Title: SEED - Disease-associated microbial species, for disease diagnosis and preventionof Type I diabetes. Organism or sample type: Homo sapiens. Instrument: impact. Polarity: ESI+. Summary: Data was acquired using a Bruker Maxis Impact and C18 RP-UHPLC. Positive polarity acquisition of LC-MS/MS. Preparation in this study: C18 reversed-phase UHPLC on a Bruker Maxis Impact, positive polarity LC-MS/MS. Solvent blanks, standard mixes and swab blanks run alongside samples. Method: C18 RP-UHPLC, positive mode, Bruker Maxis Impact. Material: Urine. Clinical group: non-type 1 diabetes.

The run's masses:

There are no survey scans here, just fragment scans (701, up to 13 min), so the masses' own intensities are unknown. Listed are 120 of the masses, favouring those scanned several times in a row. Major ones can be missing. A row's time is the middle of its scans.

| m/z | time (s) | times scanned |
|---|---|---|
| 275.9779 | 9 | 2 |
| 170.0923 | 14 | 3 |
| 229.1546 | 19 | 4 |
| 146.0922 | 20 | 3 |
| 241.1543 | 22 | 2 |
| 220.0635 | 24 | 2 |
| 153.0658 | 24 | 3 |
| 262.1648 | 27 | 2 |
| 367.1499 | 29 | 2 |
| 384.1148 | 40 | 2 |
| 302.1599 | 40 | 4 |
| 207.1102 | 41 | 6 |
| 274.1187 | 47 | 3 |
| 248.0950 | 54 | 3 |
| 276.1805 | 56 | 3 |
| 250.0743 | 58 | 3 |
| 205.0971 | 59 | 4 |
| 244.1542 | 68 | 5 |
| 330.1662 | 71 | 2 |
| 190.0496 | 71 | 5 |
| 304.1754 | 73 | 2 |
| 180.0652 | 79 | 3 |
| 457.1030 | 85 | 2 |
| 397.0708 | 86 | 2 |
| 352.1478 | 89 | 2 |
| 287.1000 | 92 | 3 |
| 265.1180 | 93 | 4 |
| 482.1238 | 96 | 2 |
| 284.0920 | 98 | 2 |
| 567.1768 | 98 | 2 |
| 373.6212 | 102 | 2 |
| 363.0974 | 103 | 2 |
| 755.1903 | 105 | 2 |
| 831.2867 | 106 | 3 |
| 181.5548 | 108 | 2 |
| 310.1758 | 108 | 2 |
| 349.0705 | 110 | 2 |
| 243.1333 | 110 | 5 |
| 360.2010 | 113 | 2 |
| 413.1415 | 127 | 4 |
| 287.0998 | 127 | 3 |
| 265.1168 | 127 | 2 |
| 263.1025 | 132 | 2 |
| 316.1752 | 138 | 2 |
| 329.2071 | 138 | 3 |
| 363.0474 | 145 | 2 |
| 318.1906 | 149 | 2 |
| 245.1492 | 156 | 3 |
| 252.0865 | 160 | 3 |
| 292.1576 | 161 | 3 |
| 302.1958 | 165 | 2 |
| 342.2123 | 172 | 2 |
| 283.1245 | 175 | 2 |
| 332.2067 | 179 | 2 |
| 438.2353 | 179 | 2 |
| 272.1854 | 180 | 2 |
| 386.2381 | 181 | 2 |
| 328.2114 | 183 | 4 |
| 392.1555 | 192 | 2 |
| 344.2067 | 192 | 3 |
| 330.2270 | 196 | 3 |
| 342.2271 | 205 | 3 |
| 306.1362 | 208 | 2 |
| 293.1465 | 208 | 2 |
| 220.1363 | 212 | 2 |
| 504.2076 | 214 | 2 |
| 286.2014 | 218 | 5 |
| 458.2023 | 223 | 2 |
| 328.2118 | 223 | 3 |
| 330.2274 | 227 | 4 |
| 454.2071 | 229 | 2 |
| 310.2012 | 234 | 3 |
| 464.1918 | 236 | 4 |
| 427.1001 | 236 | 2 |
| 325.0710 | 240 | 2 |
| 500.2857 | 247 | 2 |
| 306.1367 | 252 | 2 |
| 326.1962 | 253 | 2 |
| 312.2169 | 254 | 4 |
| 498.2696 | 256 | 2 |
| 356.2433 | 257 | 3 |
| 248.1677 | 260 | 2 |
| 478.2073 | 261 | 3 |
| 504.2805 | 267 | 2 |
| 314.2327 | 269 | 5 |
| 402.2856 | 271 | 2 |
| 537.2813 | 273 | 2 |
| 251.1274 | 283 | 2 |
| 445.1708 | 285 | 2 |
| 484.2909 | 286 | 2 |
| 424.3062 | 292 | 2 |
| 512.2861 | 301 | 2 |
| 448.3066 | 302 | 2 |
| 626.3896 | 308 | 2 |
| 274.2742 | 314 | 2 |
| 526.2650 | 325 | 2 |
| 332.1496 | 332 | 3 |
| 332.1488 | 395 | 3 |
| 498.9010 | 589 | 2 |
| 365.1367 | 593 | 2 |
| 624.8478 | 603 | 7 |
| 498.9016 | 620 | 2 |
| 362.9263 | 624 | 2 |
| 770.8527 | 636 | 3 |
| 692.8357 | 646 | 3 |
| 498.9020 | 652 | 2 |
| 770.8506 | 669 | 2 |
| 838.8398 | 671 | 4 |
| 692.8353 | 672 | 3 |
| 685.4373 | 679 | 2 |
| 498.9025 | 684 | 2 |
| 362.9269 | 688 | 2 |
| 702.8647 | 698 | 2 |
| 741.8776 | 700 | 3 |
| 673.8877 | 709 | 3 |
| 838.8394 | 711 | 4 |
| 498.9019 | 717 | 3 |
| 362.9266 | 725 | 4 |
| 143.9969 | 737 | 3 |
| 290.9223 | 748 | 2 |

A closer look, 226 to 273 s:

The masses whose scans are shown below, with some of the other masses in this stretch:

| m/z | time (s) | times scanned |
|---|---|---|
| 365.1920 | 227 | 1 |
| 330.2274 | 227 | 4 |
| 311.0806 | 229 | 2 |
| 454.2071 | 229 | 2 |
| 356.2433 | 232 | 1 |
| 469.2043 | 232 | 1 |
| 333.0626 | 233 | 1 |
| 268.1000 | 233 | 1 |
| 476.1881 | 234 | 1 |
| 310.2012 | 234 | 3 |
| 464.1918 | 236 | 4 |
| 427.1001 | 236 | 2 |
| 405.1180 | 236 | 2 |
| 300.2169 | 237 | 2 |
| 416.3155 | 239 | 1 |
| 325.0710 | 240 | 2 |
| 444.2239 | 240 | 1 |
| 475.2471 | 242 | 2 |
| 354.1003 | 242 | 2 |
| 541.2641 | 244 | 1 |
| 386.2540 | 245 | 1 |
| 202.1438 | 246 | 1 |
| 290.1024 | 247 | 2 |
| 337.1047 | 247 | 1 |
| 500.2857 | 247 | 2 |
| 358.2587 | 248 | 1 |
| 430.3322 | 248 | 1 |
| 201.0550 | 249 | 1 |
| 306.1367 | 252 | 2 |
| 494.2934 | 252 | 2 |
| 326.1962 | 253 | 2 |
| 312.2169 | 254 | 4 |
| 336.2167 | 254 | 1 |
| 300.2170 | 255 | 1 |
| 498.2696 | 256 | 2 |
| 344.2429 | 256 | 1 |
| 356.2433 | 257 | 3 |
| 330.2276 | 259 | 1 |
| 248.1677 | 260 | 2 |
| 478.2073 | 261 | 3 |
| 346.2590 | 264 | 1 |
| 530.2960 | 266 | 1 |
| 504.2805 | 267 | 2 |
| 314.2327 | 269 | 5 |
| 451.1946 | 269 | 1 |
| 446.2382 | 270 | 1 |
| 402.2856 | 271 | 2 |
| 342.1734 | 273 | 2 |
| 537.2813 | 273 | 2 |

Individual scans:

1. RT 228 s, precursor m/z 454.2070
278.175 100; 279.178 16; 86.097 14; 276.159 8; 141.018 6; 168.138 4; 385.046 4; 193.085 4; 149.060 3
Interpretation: Ion C22H32NO9+, likely [M+H]+ of C22H31NO9; structure open. Confidence 0.98.
Peak formulas, by exact mass: 278.175 C16H24NO3+ (loss of C6H8O6); 276.159 C16H22NO3+ (loss of C6H10O6); 141.018 C6H5O4+; 86.097 C5H12N+
Possible structures for C22H31NO9 [M+H]+ (probability): O=C(O)C1OC(Oc2cc(CCCCC(=O)N3CCCCC3)ccc2O)C(O)C(O)C1O (in silico) 0.12; O=C(O)C1OC(Oc2ccc(CCCCC(=O)N3CCCCC3)cc2O)C(O)C(O)C1O (in silico) 0.10; not listed 0.78

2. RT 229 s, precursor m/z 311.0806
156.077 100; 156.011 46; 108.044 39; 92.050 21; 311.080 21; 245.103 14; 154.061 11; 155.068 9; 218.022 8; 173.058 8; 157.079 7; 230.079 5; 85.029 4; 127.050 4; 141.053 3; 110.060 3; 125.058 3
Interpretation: Ion formula C12H15N4O4S+; adduct and structure open. Confidence 1.00. Likely class: Benzene and substituted derivatives.
Peak formulas, by exact mass: 311.080 C12H15N4O4S+ (precursor); 245.103 C12H13N4O2+ (loss of H2O2S); 218.022 C6H8N3O4S+ (loss of C6H7N); 156.077 C6H10N3O2+ (loss of C6H5NO2S); 156.011 C6H6NO2S+ (loss of C6H9N3O2); 154.061 C6H8N3O2+ (loss of C6H7NO2S); 108.044 C6H6NO+; 92.050 C6H6N+

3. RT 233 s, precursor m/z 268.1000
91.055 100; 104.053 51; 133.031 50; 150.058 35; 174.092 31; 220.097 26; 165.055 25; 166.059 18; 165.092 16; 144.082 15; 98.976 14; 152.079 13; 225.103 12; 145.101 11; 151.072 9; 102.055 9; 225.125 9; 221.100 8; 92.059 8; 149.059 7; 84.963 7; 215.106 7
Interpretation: Tentatively N-phenylacetyl-methionine, CSCCC(NC(=O)Cc1ccccc1)C(=O)O or a related isomer (C13H17NO3S, [M+H]+). Confidence 0.58. Likely class: Carboxylic acids and derivatives.
Peak formulas, by exact mass: 220.097 C12H14NO3+ (loss of CH4S); 174.092 C11H12NO+ (loss of C2H6O2S); 165.055 C9H9O3+ (loss of C4H9NS); 150.058 C5H12NO2S+ (loss of C8H6O); 149.059 C9H9O2+ (loss of C4H9NOS); 145.101 C11H13+ (loss of C2H5NO3S); 144.082 C10H10N+ (loss of C3H8O3S); 133.031 C5H9O2S+ (loss of C8H9NO); 104.053 C4H10NS+ (loss of C9H8O3); 102.055 C4H8NO2+ (loss of C9H10OS); 91.055 C7H7+ (loss of C6H11NO3S)
Possible structures for C13H17NO3S [M+H]+ (probability): N-phenylacetyl-methionine, CSCCC(NC(=O)Cc1ccccc1)C(=O)O 0.44; 3-ethylsulfanyl-2-[(2-phenylacetyl)amino]propanoic acid, CCSCC(NC(=O)Cc1ccccc1)C(=O)O 0.03; not listed 0.53

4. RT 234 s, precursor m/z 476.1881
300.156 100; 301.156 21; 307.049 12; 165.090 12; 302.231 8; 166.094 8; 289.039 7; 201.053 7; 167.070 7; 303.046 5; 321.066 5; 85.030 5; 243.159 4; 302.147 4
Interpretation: Comes out with scan 1, and the two masses fit one molecule, C22H31NO9, as [M+H]+ there and [M+Na]+ here. So this ion is probably C22H31NNaO9+.
Peak formulas, by exact mass: 300.156 C15H24O6+•; 243.159 C13H23O4+; 167.070 C9H11O3+

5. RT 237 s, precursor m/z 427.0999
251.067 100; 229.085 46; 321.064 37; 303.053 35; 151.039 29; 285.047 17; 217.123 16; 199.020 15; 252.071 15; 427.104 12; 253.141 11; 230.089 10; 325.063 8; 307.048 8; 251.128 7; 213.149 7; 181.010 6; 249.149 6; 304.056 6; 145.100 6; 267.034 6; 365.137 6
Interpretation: Ion C20H20NaO9+, likely [M+Na]+ of C20H20O9; structure open. Confidence 0.93.
Peak formulas, by exact mass: 427.104 C20H20NaO9+ (precursor); 251.067 C14H12NaO3+ (loss of C6H8O6); 229.085 C14H13O3+ (loss of C6H7NaO6); 217.123 C14H17O2+; 151.039 C8H7O3+
Possible structures for C20H20O9 [M+Na]+ (probability): COc1ccc(C(=O)c2ccccc2)c(OC2OC(C(=O)O)C(O)C(O)C2O)c1 (in silico) 0.15; not listed 0.85

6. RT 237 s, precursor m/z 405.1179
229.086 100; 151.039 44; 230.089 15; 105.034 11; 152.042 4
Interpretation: Elutes with scan 5, and together they fit one molecule, C20H20O9, as [M+Na]+ there and [M+H]+ here. That would make the ion C20H21O9+.
Peak formulas, by exact mass: 229.086 C14H13O3+ (loss of C6H8O6); 151.039 C8H7O3+; 105.034 C7H5O+
Possible structures for C20H20O9 [M+H]+ (probability): COc1ccc(C(=O)c2ccccc2)c(OC2OC(C(=O)O)C(O)C(O)C2O)c1 (in silico) 0.20; not listed 0.80

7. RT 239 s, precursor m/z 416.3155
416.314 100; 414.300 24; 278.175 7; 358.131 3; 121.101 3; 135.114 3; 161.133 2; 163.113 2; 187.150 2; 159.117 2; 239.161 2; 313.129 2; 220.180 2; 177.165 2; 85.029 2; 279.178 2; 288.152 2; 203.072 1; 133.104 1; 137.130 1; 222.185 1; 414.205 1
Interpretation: Tentative composition C26H42NO3+.

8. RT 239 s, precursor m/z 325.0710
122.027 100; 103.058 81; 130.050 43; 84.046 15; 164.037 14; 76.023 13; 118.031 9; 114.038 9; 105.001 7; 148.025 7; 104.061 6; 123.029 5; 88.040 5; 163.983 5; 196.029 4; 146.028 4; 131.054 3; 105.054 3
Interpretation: Tentatively CSCCCCNC(=S)SCC(NC(C)=O)C(=O)O (C11H20N2O3S3, [M+H]+). Confidence 0.64.
Peak formulas, by exact mass: 196.029 C6H14NS3+ (loss of C5H7NO3); 164.037 C5H10NO3S+ (loss of C6H11NS2); 163.983 C4H6NO2S2+ (loss of C7H15NOS); 148.025 C5H10NS2+ (loss of C6H11NO3S); 130.050 C5H8NO3+ (loss of C6H13NS3); 122.027 C3H8NO2S+; 118.031 C4H8NOS+; 114.038 C5H8NS+; 105.001 C3H5O2S+; 103.058 C5H11S+; 88.040 C3H6NO2+
Possible structures for C11H20N2O3S3 [M+H]+ (probability): CSCCCCNC(=S)SCC(NC(C)=O)C(=O)O 0.64; not listed 0.36

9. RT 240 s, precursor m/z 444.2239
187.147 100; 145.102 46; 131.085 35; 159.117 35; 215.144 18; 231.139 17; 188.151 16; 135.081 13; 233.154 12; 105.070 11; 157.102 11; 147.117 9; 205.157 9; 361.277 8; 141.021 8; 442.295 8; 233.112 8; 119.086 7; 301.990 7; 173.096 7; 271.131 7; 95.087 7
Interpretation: Ion C21H34NO9+, likely [M+NH4]+ of C21H30O9; structure open. Confidence 0.94.
Peak formulas, by exact mass: 233.154 C15H21O2+; 187.147 C14H19+; 173.096 C12H13O+; 159.117 C12H15+; 157.102 C12H13+; 147.117 C11H15+; 145.102 C11H13+; 135.081 C9H11O+; 131.085 C10H11+; 119.086 C9H11+; 105.070 C8H9+

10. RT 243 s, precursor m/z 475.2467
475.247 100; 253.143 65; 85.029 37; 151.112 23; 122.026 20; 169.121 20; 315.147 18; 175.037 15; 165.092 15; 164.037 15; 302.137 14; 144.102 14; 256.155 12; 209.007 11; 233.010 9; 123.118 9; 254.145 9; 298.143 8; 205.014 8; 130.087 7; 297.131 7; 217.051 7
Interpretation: Ion C22H39N2O7S+, likely [M+H]+ of C22H38N2O7S; structure open. This scan alone may not settle the call. Confidence 0.76.
Peak formulas, by exact mass: 475.247 C22H39N2O7S+ (precursor); 315.147 C12H27O7S+ (loss of C10H12N2); 297.131 C19H21OS+; 256.155 C13H22NO4+; 253.143 C14H21O4+; 209.007 C9H5O6+; 169.121 C10H17O2+; 165.092 C10H13O2+; 151.112 C10H15O+; 144.102 C7H14NO2+; 123.118 C9H15+; 122.026 C3H8NO2S+; 85.029 C4H5O2+
Possible structures for C22H38N2O7S [M+H]+ (probability): CCCCCC=CC(CC(=O)OC(CC(=O)[O-])C[N+](C)(C)C)SCC(NC(C)=O)C(=O)O (in silico) 0.12; not listed 0.88

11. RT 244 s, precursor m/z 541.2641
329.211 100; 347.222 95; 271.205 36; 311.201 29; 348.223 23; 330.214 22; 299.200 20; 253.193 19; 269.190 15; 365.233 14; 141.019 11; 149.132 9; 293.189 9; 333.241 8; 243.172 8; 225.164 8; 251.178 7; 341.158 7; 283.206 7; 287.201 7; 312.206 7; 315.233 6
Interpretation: Tentatively CC12CCC(OC3OC(C(=O)O)C(O)C(O)C3O)CC1CCC1C2C(=O)CC2(C)C1CCC2(O)C(=O)CO or a related isomer (C27H40O11, [M+H]+). Confidence 0.51. Likely class: Steroids and steroid derivatives.
Peak formulas, by exact mass: 365.233 C21H33O5+ (loss of C6H8O6); 347.222 C21H31O4+ (loss of C6H10O7); 329.211 C21H29O3+; 311.201 C21H27O2+; 299.200 C20H27O2+; 287.201 C19H27O2+; 283.206 C20H27O+; 271.205 C19H27O+; 269.190 C19H25O+; 225.164 C17H21+; 149.132 C11H17+
Possible structures for C27H40O11 [M+H]+ (probability): CC12CCC(OC3OC(C(=O)O)C(O)C(O)C3O)CC1CCC1C2C(=O)CC2(C)C1CCC2(O)C(=O)CO 0.33; CC12CCC(O)CC1CCC1C2C(=O)CC2(C)C1CCC2(O)C(=O)COC1OC(C(=O)O)C(O)C(O)C1O 0.23; not listed 0.44

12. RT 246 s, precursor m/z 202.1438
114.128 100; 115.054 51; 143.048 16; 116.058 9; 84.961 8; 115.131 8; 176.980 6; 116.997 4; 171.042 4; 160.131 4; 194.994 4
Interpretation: Likely N-Acetylaminooctanoic acid, CCCCCCC(NC(C)=O)C(=O)O (C10H19NO3, [M+H]+). Confidence 0.73. Likely class: Carboxylic acids and derivatives.
Peak formulas, by exact mass: 114.128 C7H16N+ (loss of C3H4O3)
Possible structures for C10H19NO3 [M+H]+ (probability): N-Acetylaminooctanoic acid, CCCCCCC(NC(C)=O)C(=O)O 0.73; not listed 0.27

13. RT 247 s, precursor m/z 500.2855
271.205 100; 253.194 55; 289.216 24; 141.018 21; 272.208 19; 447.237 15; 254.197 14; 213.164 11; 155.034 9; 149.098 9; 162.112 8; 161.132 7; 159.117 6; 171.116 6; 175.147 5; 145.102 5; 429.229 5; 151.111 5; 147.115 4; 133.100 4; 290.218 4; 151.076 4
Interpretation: Tentatively 11-beta-hydroxyandrosterone-3-glucuronide, CC12CC(O)C3C(CCC4CC(OC5OC(C(=O)O)C(O)C(O)C5O)CCC43C)C1CCC2=O or a related isomer (C25H38O9, [M+NH4]+). Confidence 0.51.
Peak formulas, by exact mass: 447.237 C25H35O7+ (loss of 2 H2O + NH3); 289.216 C19H29O2+; 271.205 C19H27O+; 253.194 C19H25+; 213.164 C16H21+; 171.116 C13H15+; 162.112 C7H16NO3+; 161.132 C12H17+; 159.117 C12H15+; 155.034 C7H7O4+; 151.111 C10H15O+; 145.102 C11H13+; 141.018 C6H5O4+
Possible structures for C25H38O9 [M+NH4]+ (probability): 11-beta-hydroxyandrosterone-3-glucuronide, CC12CC(O)C3C(CCC4CC(OC5OC(C(=O)O)C(O)C(O)C5O)CCC43C)C1CCC2=O 0.41; CC12CCC3C(CCC4CC(OC5OC(C(=O)O)C(O)C(O)C5O)CC(O)C43C)C1CCC2=O 0.07; not listed 0.52

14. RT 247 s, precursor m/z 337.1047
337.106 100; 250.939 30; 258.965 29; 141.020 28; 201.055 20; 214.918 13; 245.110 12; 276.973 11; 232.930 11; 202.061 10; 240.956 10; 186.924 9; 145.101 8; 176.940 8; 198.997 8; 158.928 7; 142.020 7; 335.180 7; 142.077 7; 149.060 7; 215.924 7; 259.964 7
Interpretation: Tentative composition C18H18NaO5+. Another ion of the same compound would help confirm this. Much of the strong signal is not assigned to this ion.

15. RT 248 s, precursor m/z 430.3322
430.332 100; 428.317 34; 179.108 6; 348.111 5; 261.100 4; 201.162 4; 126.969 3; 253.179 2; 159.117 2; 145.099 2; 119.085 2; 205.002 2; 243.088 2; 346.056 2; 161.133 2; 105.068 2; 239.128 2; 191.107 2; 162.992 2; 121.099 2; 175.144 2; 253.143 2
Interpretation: Ion formula C27H44NO3+; adduct and structure open. This scan alone may not settle the call.

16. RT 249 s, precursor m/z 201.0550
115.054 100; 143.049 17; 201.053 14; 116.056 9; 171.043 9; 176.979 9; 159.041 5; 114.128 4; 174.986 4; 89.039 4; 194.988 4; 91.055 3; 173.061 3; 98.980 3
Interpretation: Ion formula C12H9O3+; adduct and structure open. This scan alone may not settle the call. Confidence 0.93.
Peak formulas, by exact mass: 201.053 C12H9O3+ (precursor); 171.043 C11H7O2+ (loss of CH2O); 143.049 C10H7O+ (loss of C2H2O2); 115.054 C9H7+ (loss of C3H2O3)

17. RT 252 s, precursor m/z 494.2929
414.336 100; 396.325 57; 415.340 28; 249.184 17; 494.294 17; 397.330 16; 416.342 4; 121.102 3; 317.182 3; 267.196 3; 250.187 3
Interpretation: Ion C27H44NO5S+, likely [M+H]+ of C27H43NO5S; structure open. Confidence 0.78.
Peak formulas, by exact mass: 414.336 C27H44NO2+ (loss of SO3); 396.325 C27H42NO+ (loss of H2O4S); 249.184 C16H25O2+

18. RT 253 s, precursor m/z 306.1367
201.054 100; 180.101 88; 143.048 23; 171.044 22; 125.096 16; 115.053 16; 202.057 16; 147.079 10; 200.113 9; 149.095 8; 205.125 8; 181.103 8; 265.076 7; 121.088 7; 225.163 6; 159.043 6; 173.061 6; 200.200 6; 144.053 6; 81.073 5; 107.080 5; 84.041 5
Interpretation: Tentative composition C13H24NO5S+. This scan alone may not settle the call.

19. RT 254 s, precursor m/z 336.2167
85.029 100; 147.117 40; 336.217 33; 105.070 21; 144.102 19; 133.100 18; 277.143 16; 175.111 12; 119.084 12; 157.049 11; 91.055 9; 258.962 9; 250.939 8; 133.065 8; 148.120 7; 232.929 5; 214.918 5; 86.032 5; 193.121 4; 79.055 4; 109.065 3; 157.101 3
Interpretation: Tentatively the lipid CAR 12:4 (C19H29NO4, [M+H]+). Confidence 0.62.
Peak formulas, by exact mass: 336.217 C19H30NO4+ (precursor); 277.143 C16H21O4+ (loss of C3H9N); 157.049 C7H9O4+ (loss of C12H21N); 147.117 C11H15+ (loss of C8H15NO4); 144.102 C7H14NO2+ (loss of C12H16O2); 133.100 C10H13+; 133.065 C9H9O+; 105.070 C8H9+; 91.055 C7H7+; 85.029 C4H5O2+

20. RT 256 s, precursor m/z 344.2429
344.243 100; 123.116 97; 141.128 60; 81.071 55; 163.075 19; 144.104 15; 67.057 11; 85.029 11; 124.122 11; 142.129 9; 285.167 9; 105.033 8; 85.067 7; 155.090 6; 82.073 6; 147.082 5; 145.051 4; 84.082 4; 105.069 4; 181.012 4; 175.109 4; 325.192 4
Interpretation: Tentative composition C18H34NO5+. This scan alone may not settle the call. Confidence 0.84.
Peak formulas, by exact mass: 344.243 C18H34NO5+ (precursor); 163.075 C10H11O2+; 141.128 C9H17O+; 123.116 C9H15+; 105.069 C8H9+; 105.033 C7H5O+; 85.029 C4H5O2+

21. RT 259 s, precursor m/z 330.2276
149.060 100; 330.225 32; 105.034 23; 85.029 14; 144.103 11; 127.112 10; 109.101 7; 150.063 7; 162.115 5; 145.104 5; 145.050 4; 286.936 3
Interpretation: Tentative composition C17H32NO5+. Confidence 0.60.
Peak formulas, by exact mass: 330.225 C17H32NO5+ (precursor); 149.060 C9H9O2+; 145.050 C6H9O4+ (loss of C11H23NO); 144.103 C7H14NO2+ (loss of C10H18O3); 127.112 C8H15O+; 109.101 C8H13+; 105.034 C7H5O+; 85.029 C4H5O2+

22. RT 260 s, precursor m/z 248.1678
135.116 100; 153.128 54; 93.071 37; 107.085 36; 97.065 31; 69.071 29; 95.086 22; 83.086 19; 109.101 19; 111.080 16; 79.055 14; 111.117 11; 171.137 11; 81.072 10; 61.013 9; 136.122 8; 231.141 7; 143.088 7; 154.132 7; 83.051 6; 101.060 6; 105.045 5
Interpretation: Ion formula C12H26NO2S+; adduct and structure open. This scan alone may not settle the call. Confidence 0.96.
Peak formulas, by exact mass: 231.141 C12H23O2S+ (loss of NH3); 171.137 C10H19O2+ (loss of C2H7NS); 153.128 C10H17O+; 143.088 C8H15S+ (loss of C4H11NO2); 135.116 C10H15+; 111.117 C8H15+ (loss of C4H11NO2S); 111.080 C7H11O+; 109.101 C8H13+; 107.085 C8H11+; 101.060 C5H9O2+ (loss of C7H17NS); 97.065 C6H9O+; 95.086 C7H11+; 93.071 C7H9+; 83.086 C6H11+ (loss of C6H15NO2S); 79.055 C6H7+

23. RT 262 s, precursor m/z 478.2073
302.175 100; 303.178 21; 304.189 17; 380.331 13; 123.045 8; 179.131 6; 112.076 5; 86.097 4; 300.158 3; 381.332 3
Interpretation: Tentative composition C24H32NO9+. Confidence 0.79.
Peak formulas, by exact mass: 302.175 C18H24NO3+ (loss of C6H8O6); 123.045 C7H7O2+; 112.076 C6H10NO+

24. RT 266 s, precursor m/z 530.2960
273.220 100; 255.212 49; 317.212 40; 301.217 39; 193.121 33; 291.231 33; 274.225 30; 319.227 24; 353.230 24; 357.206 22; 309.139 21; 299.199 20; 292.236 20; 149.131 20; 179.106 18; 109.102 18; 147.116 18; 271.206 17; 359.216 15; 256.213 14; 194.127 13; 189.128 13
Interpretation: Ion C26H44NO10+, likely [M+NH4]+ of C26H40O10; structure open. This scan alone may not settle the call. Confidence 0.91.
Peak formulas, by exact mass: 319.227 C20H31O3+; 317.212 C20H29O3+; 291.231 C19H31O2+; 273.220 C19H29O+; 271.206 C19H27O+; 255.212 C19H27+; 189.128 C13H17O+; 179.106 C11H15O2+; 147.116 C11H15+; 109.102 C8H13+

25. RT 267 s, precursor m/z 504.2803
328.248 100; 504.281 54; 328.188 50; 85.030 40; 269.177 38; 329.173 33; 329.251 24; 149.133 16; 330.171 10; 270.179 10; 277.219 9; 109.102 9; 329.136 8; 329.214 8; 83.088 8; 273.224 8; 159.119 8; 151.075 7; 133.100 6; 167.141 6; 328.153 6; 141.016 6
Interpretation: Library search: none. No formula scored well. Precursor loses C6H8O6 to 328.248. By mass alone: 149.133 C11H17+, 109.102 C8H13+.

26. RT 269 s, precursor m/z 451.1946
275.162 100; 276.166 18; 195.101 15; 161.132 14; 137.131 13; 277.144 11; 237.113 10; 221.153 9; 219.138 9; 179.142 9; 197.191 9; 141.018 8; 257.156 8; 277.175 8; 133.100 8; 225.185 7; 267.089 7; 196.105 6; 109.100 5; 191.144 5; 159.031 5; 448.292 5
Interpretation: Tentative composition C21H32NaO9+. This scan alone may not settle the call. Confidence 0.87.
Peak formulas, by exact mass: 277.144 C16H21O4+ (loss of C5H11NaO5); 275.162 C15H24NaO3+ (loss of C6H8O6); 237.113 C13H17O4+; 225.185 C14H25O2+; 221.153 C14H21O2+; 219.138 C14H19O2+; 197.191 C13H25O+; 195.101 C11H15O3+; 191.144 C13H19O+; 179.142 C12H19O+; 161.132 C12H17+; 141.018 C6H5O4+

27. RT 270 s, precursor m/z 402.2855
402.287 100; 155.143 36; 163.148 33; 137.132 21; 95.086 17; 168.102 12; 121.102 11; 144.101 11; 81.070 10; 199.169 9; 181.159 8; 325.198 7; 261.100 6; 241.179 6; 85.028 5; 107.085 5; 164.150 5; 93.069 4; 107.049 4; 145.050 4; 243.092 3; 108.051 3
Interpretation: Ion C21H40NO6+, likely [M+H]+ of C21H39NO6; structure open. Confidence 0.87.
Peak formulas, by exact mass: 402.287 C21H40NO6+ (precursor); 241.179 C14H25O3+ (loss of C7H15NO3); 199.169 C12H23O2+; 181.159 C12H21O+; 168.102 C9H14NO2+; 163.148 C12H19+; 155.143 C10H19O+; 145.050 C6H9O4+; 137.132 C10H17+; 121.102 C9H13+; 107.085 C8H11+; 107.049 C7H7O+; 95.086 C7H11+; 93.069 C7H9+; 85.028 C4H5O2+; 81.070 C6H9+

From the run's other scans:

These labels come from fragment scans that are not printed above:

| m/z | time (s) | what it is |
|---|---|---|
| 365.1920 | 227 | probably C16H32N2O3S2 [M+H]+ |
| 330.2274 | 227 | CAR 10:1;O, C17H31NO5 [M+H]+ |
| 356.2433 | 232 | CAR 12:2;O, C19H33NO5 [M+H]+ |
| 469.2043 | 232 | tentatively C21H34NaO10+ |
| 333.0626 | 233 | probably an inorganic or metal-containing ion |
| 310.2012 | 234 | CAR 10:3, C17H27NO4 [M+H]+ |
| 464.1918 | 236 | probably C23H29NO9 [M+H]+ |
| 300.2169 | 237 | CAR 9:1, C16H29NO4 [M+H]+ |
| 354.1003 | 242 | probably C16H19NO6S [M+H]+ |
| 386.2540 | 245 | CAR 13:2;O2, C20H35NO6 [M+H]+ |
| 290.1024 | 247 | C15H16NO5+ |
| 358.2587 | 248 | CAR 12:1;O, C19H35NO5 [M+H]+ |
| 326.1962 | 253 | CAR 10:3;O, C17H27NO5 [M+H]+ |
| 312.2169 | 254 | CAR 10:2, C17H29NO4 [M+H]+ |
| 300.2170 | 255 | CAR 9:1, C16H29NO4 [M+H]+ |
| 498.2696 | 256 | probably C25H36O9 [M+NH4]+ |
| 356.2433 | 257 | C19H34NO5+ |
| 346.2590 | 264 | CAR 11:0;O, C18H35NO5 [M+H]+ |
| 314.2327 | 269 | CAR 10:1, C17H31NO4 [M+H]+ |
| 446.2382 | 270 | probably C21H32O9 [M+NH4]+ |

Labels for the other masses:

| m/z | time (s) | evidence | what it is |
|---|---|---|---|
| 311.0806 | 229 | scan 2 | C12H15N4O4S+ |
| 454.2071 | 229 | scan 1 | probably C22H31NO9 [M+H]+ |
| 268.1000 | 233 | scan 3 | tentatively N-phenylacetyl-methionine or an isomer, C13H17NO3S [M+H]+ |
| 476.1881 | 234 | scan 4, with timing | probably [M+Na]+ of the molecule that gives 454.2071 (C22H31NO9) |
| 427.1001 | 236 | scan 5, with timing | probably [M+Na]+ of the molecule that gives 405.1180 (C20H20O9) |
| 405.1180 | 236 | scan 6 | probably C20H20O9 [M+H]+ |
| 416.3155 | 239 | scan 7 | tentatively C26H42NO3+ |
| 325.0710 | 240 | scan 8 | tentatively CSCCCCNC(=S)SCC(NC(C)=O)C(=O)O, C11H20N2O3S3 [M+H]+ |
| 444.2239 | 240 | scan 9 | probably C21H30O9 [M+NH4]+ |
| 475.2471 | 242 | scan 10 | probably C22H38N2O7S [M+H]+ |
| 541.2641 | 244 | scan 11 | tentatively CC12CCC(OC3OC(C(=O)O)C(O)C(O)C3O)CC1CCC1C2C(=O)CC2(C)C1CCC2(O)C(=O)CO or an isomer, C27H40O11 [M+H]+ |
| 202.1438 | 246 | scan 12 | likely N-Acetylaminooctanoic acid, C10H19NO3 [M+H]+ |
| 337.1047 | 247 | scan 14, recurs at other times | tentatively C18H18NaO5+ (the spectrum may be mixed) (perhaps background, or a peak's tail) |
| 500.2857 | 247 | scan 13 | tentatively 11-beta-hydroxyandrosterone-3-glucuronide or an isomer, C25H38O9 [M+NH4]+ |
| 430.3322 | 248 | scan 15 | probably C27H44NO3+ |
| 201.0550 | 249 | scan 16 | probably C12H9O3+ |
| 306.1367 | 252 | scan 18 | tentatively C13H24NO5S+ |
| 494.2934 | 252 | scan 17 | probably C27H43NO5S [M+H]+ |
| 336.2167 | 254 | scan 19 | tentatively CAR 12:4, C19H29NO4 [M+H]+ |
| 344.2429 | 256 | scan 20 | tentatively C18H34NO5+ |
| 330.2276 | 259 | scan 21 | tentatively C17H32NO5+ |
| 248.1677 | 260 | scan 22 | probably C12H26NO2S+ |
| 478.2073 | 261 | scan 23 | tentatively C24H32NO9+ |
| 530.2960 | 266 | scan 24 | probably C26H40O10 [M+NH4]+ |
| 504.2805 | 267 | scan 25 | unassigned |
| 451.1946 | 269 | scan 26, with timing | probably [M+Na]+ of the molecule that gives 446.2382 (C21H32O9) |
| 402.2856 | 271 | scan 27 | probably C21H39NO6 [M+H]+ |
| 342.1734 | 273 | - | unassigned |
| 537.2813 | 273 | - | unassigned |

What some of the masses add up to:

- At 229 s, 2 masses probably come from one molecule, C22H31NO9: 454.2071 [M+H]+ and 476.1881 [M+Na]+.
- At 236 s, 2 masses probably come from one molecule, C20H20O9: 405.1180 [M+H]+ and 427.1001 [M+Na]+.
- At 270 s, 2 masses probably come from one molecule, C21H32O9: 446.2382 [M+NH4]+ and 451.1946 [M+Na]+.